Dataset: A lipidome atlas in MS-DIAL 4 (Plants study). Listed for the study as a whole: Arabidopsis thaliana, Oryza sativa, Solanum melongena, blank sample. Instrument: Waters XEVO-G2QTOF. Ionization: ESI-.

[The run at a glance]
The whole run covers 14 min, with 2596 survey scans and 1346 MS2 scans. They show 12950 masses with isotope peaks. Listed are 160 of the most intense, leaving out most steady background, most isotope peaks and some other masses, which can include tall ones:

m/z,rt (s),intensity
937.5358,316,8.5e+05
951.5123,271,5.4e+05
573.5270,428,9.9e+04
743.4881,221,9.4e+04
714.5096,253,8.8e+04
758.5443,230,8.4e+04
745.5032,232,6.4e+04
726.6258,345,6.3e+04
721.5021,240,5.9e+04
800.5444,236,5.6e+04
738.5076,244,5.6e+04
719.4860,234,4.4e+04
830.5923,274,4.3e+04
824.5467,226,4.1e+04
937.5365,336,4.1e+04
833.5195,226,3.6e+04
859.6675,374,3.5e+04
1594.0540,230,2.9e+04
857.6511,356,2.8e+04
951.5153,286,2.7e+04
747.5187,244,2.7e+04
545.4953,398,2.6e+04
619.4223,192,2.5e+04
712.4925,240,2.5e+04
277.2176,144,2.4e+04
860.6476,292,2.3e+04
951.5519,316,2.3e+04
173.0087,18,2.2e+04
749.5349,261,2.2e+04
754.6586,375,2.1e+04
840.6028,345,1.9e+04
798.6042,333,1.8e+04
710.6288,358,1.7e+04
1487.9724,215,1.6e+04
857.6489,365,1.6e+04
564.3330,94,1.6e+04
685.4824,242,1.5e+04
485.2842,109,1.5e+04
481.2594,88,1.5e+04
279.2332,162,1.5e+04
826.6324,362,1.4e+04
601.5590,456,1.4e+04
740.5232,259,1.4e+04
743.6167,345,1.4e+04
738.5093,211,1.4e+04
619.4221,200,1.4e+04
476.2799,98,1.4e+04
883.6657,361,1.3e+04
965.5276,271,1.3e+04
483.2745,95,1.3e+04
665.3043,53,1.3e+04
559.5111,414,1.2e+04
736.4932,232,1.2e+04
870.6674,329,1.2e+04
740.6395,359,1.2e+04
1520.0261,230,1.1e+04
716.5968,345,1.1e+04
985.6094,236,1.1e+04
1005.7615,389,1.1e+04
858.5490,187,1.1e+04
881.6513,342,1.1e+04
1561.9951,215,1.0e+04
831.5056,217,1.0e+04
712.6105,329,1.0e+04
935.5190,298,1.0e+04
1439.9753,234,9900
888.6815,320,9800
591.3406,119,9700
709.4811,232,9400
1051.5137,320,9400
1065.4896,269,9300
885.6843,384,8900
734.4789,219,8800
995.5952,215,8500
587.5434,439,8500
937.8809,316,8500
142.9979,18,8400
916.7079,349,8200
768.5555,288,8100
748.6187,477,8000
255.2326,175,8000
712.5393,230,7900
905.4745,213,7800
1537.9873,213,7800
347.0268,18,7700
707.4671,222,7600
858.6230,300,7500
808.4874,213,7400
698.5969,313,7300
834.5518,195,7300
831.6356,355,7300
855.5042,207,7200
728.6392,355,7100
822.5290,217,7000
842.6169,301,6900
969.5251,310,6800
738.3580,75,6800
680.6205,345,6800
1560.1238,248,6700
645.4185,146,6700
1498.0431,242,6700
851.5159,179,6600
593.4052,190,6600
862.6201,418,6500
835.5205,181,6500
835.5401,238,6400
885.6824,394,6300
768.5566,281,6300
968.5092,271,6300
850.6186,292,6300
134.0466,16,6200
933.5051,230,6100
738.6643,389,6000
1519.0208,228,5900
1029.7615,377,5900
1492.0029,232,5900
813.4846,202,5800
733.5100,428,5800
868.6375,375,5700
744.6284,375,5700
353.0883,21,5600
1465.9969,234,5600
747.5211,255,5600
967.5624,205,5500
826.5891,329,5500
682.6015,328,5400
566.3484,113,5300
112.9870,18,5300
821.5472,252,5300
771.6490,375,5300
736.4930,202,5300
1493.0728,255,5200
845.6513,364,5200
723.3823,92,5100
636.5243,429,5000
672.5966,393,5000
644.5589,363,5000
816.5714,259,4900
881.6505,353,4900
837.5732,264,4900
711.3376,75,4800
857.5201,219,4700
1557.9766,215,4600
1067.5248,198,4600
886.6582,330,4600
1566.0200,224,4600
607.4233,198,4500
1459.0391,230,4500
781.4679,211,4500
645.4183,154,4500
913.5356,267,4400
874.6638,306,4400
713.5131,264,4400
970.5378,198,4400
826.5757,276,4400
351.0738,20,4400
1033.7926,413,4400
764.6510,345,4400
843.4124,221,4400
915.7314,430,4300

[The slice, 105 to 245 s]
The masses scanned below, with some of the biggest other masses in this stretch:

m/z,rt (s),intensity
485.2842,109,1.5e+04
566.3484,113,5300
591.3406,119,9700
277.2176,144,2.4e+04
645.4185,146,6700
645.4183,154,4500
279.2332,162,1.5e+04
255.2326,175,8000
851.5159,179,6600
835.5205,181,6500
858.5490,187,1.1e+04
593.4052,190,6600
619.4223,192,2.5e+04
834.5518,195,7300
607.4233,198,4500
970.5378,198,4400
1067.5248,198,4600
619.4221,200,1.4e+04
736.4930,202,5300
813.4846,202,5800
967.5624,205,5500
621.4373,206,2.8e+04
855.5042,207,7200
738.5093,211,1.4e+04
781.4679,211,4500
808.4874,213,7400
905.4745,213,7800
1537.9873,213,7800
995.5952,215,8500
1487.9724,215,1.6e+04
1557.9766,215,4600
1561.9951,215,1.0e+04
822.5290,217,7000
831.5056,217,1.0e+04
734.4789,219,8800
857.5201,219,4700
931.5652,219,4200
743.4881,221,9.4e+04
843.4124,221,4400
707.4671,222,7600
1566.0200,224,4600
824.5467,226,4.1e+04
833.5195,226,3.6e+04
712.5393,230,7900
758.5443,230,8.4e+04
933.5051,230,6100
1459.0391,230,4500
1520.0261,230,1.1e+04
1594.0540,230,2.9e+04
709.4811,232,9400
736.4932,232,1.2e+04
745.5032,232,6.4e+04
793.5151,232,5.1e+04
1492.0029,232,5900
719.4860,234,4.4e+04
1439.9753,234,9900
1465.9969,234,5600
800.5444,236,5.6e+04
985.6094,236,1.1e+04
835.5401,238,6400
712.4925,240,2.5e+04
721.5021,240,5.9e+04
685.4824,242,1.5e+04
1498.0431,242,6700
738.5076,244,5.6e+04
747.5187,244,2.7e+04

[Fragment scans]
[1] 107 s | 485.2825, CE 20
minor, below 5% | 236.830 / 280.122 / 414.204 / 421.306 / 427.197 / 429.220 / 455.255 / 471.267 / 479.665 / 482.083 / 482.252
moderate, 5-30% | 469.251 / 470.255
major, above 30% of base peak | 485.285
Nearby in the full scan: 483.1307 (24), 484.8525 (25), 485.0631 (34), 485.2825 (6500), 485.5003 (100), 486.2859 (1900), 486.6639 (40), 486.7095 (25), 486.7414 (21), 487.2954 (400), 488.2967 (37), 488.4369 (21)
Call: Best ion formula, uncertain: C29H42O4P-. The call may need more than this one scan.
Candidates for C29H43O4P [M-H]-, with the chance of each: CC(C)(C)c1cc2c(c(C(C)(C)C)c1)OP(=O)(O)Oc1c(cc(C(C)(C)C)cc1C(C)(C)C)C2 33%; something else 67%

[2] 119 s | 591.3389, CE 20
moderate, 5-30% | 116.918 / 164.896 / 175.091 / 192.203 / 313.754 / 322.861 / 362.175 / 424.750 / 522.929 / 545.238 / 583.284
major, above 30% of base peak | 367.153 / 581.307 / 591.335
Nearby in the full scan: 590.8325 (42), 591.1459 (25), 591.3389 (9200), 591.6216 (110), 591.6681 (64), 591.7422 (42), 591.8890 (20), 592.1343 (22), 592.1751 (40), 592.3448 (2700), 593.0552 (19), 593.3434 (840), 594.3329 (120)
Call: Best ion formula, uncertain: C29H51O12-. This scan alone may not settle the call. Much of the strong signal is not assigned to this ion.

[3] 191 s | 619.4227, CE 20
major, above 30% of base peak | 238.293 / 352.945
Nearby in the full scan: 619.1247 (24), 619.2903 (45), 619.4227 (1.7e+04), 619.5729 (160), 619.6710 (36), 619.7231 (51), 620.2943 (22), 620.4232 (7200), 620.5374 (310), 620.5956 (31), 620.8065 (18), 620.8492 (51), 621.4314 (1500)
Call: Best ion formula, uncertain: C36H59O8-. This scan alone may not settle the call. Much of the strong signal is not assigned to this ion.

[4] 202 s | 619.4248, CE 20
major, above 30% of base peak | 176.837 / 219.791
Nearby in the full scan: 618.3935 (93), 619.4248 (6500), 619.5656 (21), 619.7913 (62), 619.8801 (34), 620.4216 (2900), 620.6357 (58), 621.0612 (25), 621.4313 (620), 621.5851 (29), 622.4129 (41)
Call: Best ion formula, uncertain: C36H59O8-. This scan alone may not settle the call. Much of the strong signal is not assigned to this ion.

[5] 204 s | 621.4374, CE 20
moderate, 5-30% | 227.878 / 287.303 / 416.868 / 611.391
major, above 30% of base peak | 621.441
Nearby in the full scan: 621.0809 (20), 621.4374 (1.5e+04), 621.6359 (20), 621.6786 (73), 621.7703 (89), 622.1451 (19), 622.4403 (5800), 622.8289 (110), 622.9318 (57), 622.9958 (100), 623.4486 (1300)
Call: Best ion formula, uncertain: C36H61O8-.

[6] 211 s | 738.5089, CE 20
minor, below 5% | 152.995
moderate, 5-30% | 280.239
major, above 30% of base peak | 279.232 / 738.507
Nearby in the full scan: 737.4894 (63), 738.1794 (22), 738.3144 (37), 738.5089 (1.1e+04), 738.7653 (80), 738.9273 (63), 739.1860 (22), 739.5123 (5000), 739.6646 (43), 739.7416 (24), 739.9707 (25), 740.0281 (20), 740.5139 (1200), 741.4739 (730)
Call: C41H73NO8P-; most likely C41H74NO8P as [M-H]-. No structure assigned. Likely class: Glycerophospholipids.

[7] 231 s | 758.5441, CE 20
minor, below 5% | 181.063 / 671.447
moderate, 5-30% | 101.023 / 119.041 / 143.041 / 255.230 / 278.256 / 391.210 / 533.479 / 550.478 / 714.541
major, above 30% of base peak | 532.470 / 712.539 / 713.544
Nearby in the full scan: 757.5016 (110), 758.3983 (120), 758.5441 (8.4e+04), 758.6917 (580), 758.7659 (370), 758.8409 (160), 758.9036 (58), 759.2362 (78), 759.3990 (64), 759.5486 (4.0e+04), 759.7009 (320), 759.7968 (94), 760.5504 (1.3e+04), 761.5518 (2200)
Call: Ion formula C41H76NO11-; adduct and structure open. Likely class: Sphingolipids.

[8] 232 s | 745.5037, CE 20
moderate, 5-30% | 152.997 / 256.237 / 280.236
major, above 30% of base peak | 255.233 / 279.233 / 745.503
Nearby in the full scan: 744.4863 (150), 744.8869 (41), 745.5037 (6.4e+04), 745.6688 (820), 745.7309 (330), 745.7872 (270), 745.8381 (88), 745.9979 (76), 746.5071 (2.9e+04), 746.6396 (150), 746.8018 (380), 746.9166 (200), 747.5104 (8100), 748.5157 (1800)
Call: C40H74O10P-; most likely C40H75O10P as [M-H]-. No structure assigned. Likely class: Glycerophospholipids.

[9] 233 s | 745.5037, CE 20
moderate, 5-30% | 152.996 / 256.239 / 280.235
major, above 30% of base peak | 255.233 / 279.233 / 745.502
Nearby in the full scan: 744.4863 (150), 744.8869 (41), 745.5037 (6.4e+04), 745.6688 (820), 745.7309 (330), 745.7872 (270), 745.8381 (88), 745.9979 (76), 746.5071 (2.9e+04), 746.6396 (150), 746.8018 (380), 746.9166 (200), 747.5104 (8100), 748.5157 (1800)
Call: PG 16:0_18:2, C40H75O10P, [M-H]-; phosphatidylglycerol (or its isomer BMP) by its class-specific fragments.

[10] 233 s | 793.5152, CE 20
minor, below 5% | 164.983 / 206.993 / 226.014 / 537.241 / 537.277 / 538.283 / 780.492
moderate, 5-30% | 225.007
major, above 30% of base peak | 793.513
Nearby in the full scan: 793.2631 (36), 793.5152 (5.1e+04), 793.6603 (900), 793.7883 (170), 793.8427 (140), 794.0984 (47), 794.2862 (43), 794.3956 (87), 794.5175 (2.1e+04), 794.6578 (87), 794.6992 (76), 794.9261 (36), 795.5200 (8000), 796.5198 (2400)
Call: Lipid: SQDG 32:0 (C41H78O12S, [M-H]-). Sum composition; the individual chains are not resolved.

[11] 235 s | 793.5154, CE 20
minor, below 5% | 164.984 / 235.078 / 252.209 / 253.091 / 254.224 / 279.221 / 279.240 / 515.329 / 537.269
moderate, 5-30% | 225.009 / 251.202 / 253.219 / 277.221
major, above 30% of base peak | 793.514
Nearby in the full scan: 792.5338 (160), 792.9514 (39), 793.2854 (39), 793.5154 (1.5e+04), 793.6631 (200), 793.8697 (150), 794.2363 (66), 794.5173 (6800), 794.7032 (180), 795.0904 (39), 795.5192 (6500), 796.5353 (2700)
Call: Level 3: SQDG 32:0 | C41H78O12S | [M-H]-. Sum composition; the individual chains are not resolved.

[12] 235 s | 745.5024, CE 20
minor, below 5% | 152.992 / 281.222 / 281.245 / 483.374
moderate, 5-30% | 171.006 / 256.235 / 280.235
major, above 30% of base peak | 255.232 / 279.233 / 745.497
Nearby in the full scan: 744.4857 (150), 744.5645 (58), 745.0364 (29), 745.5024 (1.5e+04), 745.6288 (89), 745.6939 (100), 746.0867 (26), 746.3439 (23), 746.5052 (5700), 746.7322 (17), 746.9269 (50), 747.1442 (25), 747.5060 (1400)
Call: C40H74O10P-; most likely C40H75O10P as [M-H]-. No structure assigned. Likely class: Glycerophospholipids.

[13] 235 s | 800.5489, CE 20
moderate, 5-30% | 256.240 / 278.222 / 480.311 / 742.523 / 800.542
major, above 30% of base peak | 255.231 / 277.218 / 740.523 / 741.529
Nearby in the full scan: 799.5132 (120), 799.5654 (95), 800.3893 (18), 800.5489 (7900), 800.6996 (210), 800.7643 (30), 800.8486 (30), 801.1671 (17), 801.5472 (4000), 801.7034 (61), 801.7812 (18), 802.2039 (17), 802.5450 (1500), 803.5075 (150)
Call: Level 3: PC 16:0_18:3 | C42H78NO8P | [M+HCOO]-.

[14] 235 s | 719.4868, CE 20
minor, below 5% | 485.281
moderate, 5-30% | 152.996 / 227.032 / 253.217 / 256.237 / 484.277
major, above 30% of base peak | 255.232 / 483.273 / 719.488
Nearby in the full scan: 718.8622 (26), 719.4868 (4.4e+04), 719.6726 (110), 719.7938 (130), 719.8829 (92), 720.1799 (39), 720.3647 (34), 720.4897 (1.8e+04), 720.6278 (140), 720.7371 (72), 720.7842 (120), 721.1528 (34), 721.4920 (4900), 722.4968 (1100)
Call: phosphatidylglycerol (or its isomer BMP); PG 16:0_16:1; C38H73O10P; [M-H]-.

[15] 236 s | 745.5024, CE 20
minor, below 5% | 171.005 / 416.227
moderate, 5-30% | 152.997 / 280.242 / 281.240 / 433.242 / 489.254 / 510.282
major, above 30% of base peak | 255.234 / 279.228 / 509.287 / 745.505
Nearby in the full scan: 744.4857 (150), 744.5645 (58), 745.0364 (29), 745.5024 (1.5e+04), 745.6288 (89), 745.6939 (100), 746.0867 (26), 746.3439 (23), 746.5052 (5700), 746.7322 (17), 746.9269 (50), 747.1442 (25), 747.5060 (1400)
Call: C40H74O10P-; most likely C40H75O10P as [M-H]-. No structure assigned. Likely class: Glycerophospholipids.

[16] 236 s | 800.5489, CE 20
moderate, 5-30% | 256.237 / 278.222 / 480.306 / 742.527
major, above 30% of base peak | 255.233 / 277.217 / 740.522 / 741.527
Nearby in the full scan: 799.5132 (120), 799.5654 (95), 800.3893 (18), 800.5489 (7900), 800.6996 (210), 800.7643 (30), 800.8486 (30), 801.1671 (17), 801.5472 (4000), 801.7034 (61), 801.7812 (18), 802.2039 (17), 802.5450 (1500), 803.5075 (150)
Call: [M+HCOO]- of PC 16:0_18:3, C42H78NO8P (rule-based lipid annotation). Double-bond positions are not determined.

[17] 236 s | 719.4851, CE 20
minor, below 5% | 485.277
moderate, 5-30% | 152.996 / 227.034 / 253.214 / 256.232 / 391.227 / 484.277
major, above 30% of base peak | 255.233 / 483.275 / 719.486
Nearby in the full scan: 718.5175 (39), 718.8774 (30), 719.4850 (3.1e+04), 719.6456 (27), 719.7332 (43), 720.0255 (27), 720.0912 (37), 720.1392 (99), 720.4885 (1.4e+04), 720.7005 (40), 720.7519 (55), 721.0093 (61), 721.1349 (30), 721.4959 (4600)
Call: C38H72O10P-; most likely C38H73O10P as [M-H]-. No structure assigned. Likely class: Glycerophospholipids.

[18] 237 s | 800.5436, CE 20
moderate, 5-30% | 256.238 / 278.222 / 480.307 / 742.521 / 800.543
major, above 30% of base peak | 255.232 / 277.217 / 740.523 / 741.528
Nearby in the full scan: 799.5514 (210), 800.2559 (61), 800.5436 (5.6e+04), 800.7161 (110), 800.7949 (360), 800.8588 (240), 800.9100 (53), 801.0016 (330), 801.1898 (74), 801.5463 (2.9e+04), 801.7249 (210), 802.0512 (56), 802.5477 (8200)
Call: PC 16:0_18:3, C42H78NO8P, [M+HCOO]-; phosphatidylcholine by its class-specific fragments. Double-bond positions are not determined.

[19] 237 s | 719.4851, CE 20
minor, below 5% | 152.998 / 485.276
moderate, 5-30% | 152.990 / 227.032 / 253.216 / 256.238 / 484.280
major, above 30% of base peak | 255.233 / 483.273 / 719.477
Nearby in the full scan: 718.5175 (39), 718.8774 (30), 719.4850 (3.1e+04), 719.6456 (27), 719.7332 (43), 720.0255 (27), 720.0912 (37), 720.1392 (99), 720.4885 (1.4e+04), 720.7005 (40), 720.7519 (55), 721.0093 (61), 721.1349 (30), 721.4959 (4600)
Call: C38H72O10P-; most likely C38H73O10P as [M-H]-. No structure assigned. Likely class: Glycerophospholipids.

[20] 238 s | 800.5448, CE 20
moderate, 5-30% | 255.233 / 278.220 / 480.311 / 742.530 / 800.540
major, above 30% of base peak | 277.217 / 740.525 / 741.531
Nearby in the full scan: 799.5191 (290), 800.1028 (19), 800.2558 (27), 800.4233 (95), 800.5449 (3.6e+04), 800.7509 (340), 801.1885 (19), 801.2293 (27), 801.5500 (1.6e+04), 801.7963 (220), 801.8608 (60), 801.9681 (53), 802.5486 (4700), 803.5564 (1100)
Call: Fragments are those of a phosphatidylcholine. Mass fits PC 16:0_18:3, C42H78NO8P, as [M+HCOO]-. Chain lengths come from the fragments; sn-positions and double-bond positions are open.

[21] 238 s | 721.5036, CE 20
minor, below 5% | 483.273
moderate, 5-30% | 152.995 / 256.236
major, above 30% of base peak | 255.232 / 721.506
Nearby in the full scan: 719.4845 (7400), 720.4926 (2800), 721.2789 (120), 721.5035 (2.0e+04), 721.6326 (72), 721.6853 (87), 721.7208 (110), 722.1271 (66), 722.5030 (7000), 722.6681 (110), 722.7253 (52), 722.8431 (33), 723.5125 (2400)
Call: Lipid: PG 16:0_16:0 (C38H75O10P, [M-H]-).

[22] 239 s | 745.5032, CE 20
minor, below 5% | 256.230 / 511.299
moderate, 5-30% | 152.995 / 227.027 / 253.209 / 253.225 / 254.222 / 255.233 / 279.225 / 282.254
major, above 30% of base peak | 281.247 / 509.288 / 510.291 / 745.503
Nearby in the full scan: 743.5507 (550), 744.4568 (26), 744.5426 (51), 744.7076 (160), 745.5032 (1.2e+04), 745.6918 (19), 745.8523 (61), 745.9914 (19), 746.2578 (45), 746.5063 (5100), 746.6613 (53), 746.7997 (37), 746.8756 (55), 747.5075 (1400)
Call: Best ion formula, uncertain: C40H74O10P-.

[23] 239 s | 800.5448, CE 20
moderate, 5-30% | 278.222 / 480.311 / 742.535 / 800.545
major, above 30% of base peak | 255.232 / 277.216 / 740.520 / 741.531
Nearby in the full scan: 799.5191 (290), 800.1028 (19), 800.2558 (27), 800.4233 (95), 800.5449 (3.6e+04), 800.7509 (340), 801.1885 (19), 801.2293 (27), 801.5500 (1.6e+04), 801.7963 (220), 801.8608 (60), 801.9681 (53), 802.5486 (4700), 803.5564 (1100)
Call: Level 3: PC 16:0_18:3 | C42H78NO8P | [M+HCOO]-. Chain lengths come from the fragments; sn-positions and double-bond positions are open.

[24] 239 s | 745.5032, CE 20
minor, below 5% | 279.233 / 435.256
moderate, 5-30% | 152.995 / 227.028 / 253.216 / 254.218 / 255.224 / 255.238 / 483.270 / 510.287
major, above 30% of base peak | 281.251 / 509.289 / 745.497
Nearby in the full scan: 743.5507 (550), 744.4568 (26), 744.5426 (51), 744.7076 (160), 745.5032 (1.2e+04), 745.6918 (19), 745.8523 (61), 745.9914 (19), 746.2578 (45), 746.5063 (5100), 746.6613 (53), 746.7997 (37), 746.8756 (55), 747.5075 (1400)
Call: PG 16:1_18:1, C40H75O10P, [M-H]-; phosphatidylglycerol (or its isomer BMP) by its class-specific fragments.

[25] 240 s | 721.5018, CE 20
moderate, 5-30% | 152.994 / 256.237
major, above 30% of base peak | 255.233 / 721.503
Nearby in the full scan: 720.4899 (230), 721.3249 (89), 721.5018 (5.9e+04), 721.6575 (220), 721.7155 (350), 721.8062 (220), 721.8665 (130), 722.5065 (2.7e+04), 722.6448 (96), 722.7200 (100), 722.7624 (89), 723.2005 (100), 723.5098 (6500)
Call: Lipid PG 16:0_16:0 (C38H75O10P, [M-H]-), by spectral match. Branching and the place of the chain on the backbone are not determined. Class: phosphatidylglycerol (or its isomer BMP).

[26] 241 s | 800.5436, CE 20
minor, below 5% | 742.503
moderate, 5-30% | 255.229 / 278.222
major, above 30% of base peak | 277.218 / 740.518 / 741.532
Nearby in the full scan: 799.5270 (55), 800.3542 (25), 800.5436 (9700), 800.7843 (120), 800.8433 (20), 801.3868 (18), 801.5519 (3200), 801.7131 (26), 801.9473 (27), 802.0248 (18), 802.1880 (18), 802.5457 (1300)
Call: C42H78NO8P, seen as [M+HCOO]-: PC 34:3. Belongs to phosphatidylcholine.

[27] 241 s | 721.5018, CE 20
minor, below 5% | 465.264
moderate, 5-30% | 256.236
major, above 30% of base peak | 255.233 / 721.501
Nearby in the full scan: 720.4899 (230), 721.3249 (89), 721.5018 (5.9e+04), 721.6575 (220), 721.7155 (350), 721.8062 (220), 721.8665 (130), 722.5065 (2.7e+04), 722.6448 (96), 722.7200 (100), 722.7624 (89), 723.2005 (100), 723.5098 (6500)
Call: Level 3: PG 16:0_16:0 | C38H75O10P | [M-H]-. Branching and the place of the chain on the backbone are not determined.

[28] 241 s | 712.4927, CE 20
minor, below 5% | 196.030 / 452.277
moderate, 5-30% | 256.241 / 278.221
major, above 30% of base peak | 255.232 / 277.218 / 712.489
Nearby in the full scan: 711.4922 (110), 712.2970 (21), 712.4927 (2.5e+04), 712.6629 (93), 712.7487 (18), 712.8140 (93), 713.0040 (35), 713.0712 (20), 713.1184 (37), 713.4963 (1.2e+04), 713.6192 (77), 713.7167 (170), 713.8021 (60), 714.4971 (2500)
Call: C39H71NO8P-; most likely C39H72NO8P as [M-H]-. No structure assigned. Likely class: Glycerophospholipids.

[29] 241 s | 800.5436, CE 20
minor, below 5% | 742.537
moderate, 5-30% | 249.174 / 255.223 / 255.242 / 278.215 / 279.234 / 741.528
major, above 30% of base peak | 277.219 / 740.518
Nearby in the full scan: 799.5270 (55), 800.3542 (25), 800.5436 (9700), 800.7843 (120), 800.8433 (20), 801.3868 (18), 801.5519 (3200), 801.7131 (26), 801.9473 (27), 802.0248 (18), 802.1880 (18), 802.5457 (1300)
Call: C43H79NO10P-; most likely C42H78NO8P as [M+HCOO]-. No structure assigned. Likely class: Glycerophospholipids.

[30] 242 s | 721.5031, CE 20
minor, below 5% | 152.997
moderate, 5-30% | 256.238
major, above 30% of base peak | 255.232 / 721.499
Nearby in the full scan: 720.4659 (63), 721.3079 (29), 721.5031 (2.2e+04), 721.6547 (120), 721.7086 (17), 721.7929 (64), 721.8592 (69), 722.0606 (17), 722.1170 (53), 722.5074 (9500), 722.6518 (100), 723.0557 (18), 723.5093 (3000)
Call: phosphatidylglycerol (or its isomer BMP); PG 16:0_16:0; C38H75O10P; [M-H]-. The spectrum gives chain length, not branching or attachment site.

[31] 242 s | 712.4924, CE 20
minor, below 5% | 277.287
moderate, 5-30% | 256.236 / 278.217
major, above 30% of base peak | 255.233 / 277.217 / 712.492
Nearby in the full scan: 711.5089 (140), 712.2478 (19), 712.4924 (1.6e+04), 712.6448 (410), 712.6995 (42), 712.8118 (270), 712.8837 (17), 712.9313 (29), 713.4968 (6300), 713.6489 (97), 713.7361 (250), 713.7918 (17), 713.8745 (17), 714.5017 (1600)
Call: Lipid: PE 16:0_18:3 (C39H72NO8P, [M-H]-).

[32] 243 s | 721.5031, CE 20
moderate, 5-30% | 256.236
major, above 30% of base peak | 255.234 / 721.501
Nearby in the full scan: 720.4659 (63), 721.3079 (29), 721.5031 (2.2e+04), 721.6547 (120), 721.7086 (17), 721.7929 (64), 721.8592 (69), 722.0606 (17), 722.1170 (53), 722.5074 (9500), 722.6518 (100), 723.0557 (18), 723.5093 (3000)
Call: [M-H]- of PG 16:0_16:0, C38H75O10P (rule-based lipid annotation). Branching and the place of the chain on the backbone are not determined.

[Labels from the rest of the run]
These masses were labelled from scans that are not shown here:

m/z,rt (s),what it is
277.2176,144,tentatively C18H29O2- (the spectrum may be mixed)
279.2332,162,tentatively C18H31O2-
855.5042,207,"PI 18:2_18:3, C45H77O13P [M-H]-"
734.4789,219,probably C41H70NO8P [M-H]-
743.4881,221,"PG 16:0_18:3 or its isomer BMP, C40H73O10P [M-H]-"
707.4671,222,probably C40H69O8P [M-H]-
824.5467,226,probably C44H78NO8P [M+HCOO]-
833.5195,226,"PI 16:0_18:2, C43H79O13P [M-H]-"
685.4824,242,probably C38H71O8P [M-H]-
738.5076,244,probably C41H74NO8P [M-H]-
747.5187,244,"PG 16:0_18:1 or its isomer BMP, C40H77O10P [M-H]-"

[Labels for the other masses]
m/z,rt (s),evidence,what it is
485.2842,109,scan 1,tentatively C29H42O4P-
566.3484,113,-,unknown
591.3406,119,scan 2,tentatively C29H51O12- (the spectrum may be mixed)
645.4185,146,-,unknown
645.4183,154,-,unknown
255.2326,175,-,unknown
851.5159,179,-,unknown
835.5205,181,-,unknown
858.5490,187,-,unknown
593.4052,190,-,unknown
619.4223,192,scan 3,tentatively C36H59O8- (the spectrum may be mixed)
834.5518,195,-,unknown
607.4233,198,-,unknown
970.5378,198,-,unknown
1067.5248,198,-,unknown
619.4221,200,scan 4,tentatively C36H59O8- (the spectrum may be mixed)
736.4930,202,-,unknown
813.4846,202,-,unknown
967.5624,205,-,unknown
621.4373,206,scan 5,tentatively C36H61O8-
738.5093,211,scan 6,probably C41H74NO8P [M-H]-
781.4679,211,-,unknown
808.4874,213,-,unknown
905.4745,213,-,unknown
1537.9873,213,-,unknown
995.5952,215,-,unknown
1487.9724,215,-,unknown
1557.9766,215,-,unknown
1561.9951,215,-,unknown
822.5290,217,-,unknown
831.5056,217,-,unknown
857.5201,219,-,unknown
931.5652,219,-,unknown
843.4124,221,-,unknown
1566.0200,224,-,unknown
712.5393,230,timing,probably an in-source fragment of the molecule that gives 758.5443 (C41H76NO11-)
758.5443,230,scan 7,C41H76NO11-
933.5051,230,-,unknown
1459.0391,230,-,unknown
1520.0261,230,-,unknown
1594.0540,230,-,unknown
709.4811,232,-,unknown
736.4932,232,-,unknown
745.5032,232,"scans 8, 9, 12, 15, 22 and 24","PG 16:0_18:2 or its isomer BMP, C40H75O10P [M-H]-"
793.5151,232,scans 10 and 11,"SQDG 32:0, C41H78O12S [M-H]-"
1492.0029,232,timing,probably [2M-H]- of the molecule that gives 745.5032 (PG 16:0_18:2 or its isomer BMP)
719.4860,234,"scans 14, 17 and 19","PG 16:0_16:1 or its isomer BMP, C38H73O10P [M-H]-"
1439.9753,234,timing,probably [2M-H]- of the molecule that gives 719.4860 (PG 16:0_16:1 or its isomer BMP)
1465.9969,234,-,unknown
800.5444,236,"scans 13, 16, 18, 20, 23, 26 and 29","PC 16:0_18:3, C42H78NO8P [M+HCOO]-"
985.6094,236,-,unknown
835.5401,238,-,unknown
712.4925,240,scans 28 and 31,"PE 16:0_18:3, C39H72NO8P [M-H]-"
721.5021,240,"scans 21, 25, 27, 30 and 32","PG 16:0_16:0 or its isomer BMP, C38H75O10P [M-H]-"
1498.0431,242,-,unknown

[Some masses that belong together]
- At 232 s, 2 masses probably come from one molecule, PG 16:0_18:2 or its isomer BMP (C40H75O10P): 745.5032 [M-H]- and 1492.0029 [2M-H]-.
- At 234 s, 2 masses probably come from one molecule, PG 16:0_16:1 or its isomer BMP (C38H73O10P): 719.4860 [M-H]- and 1439.9753 [2M-H]-.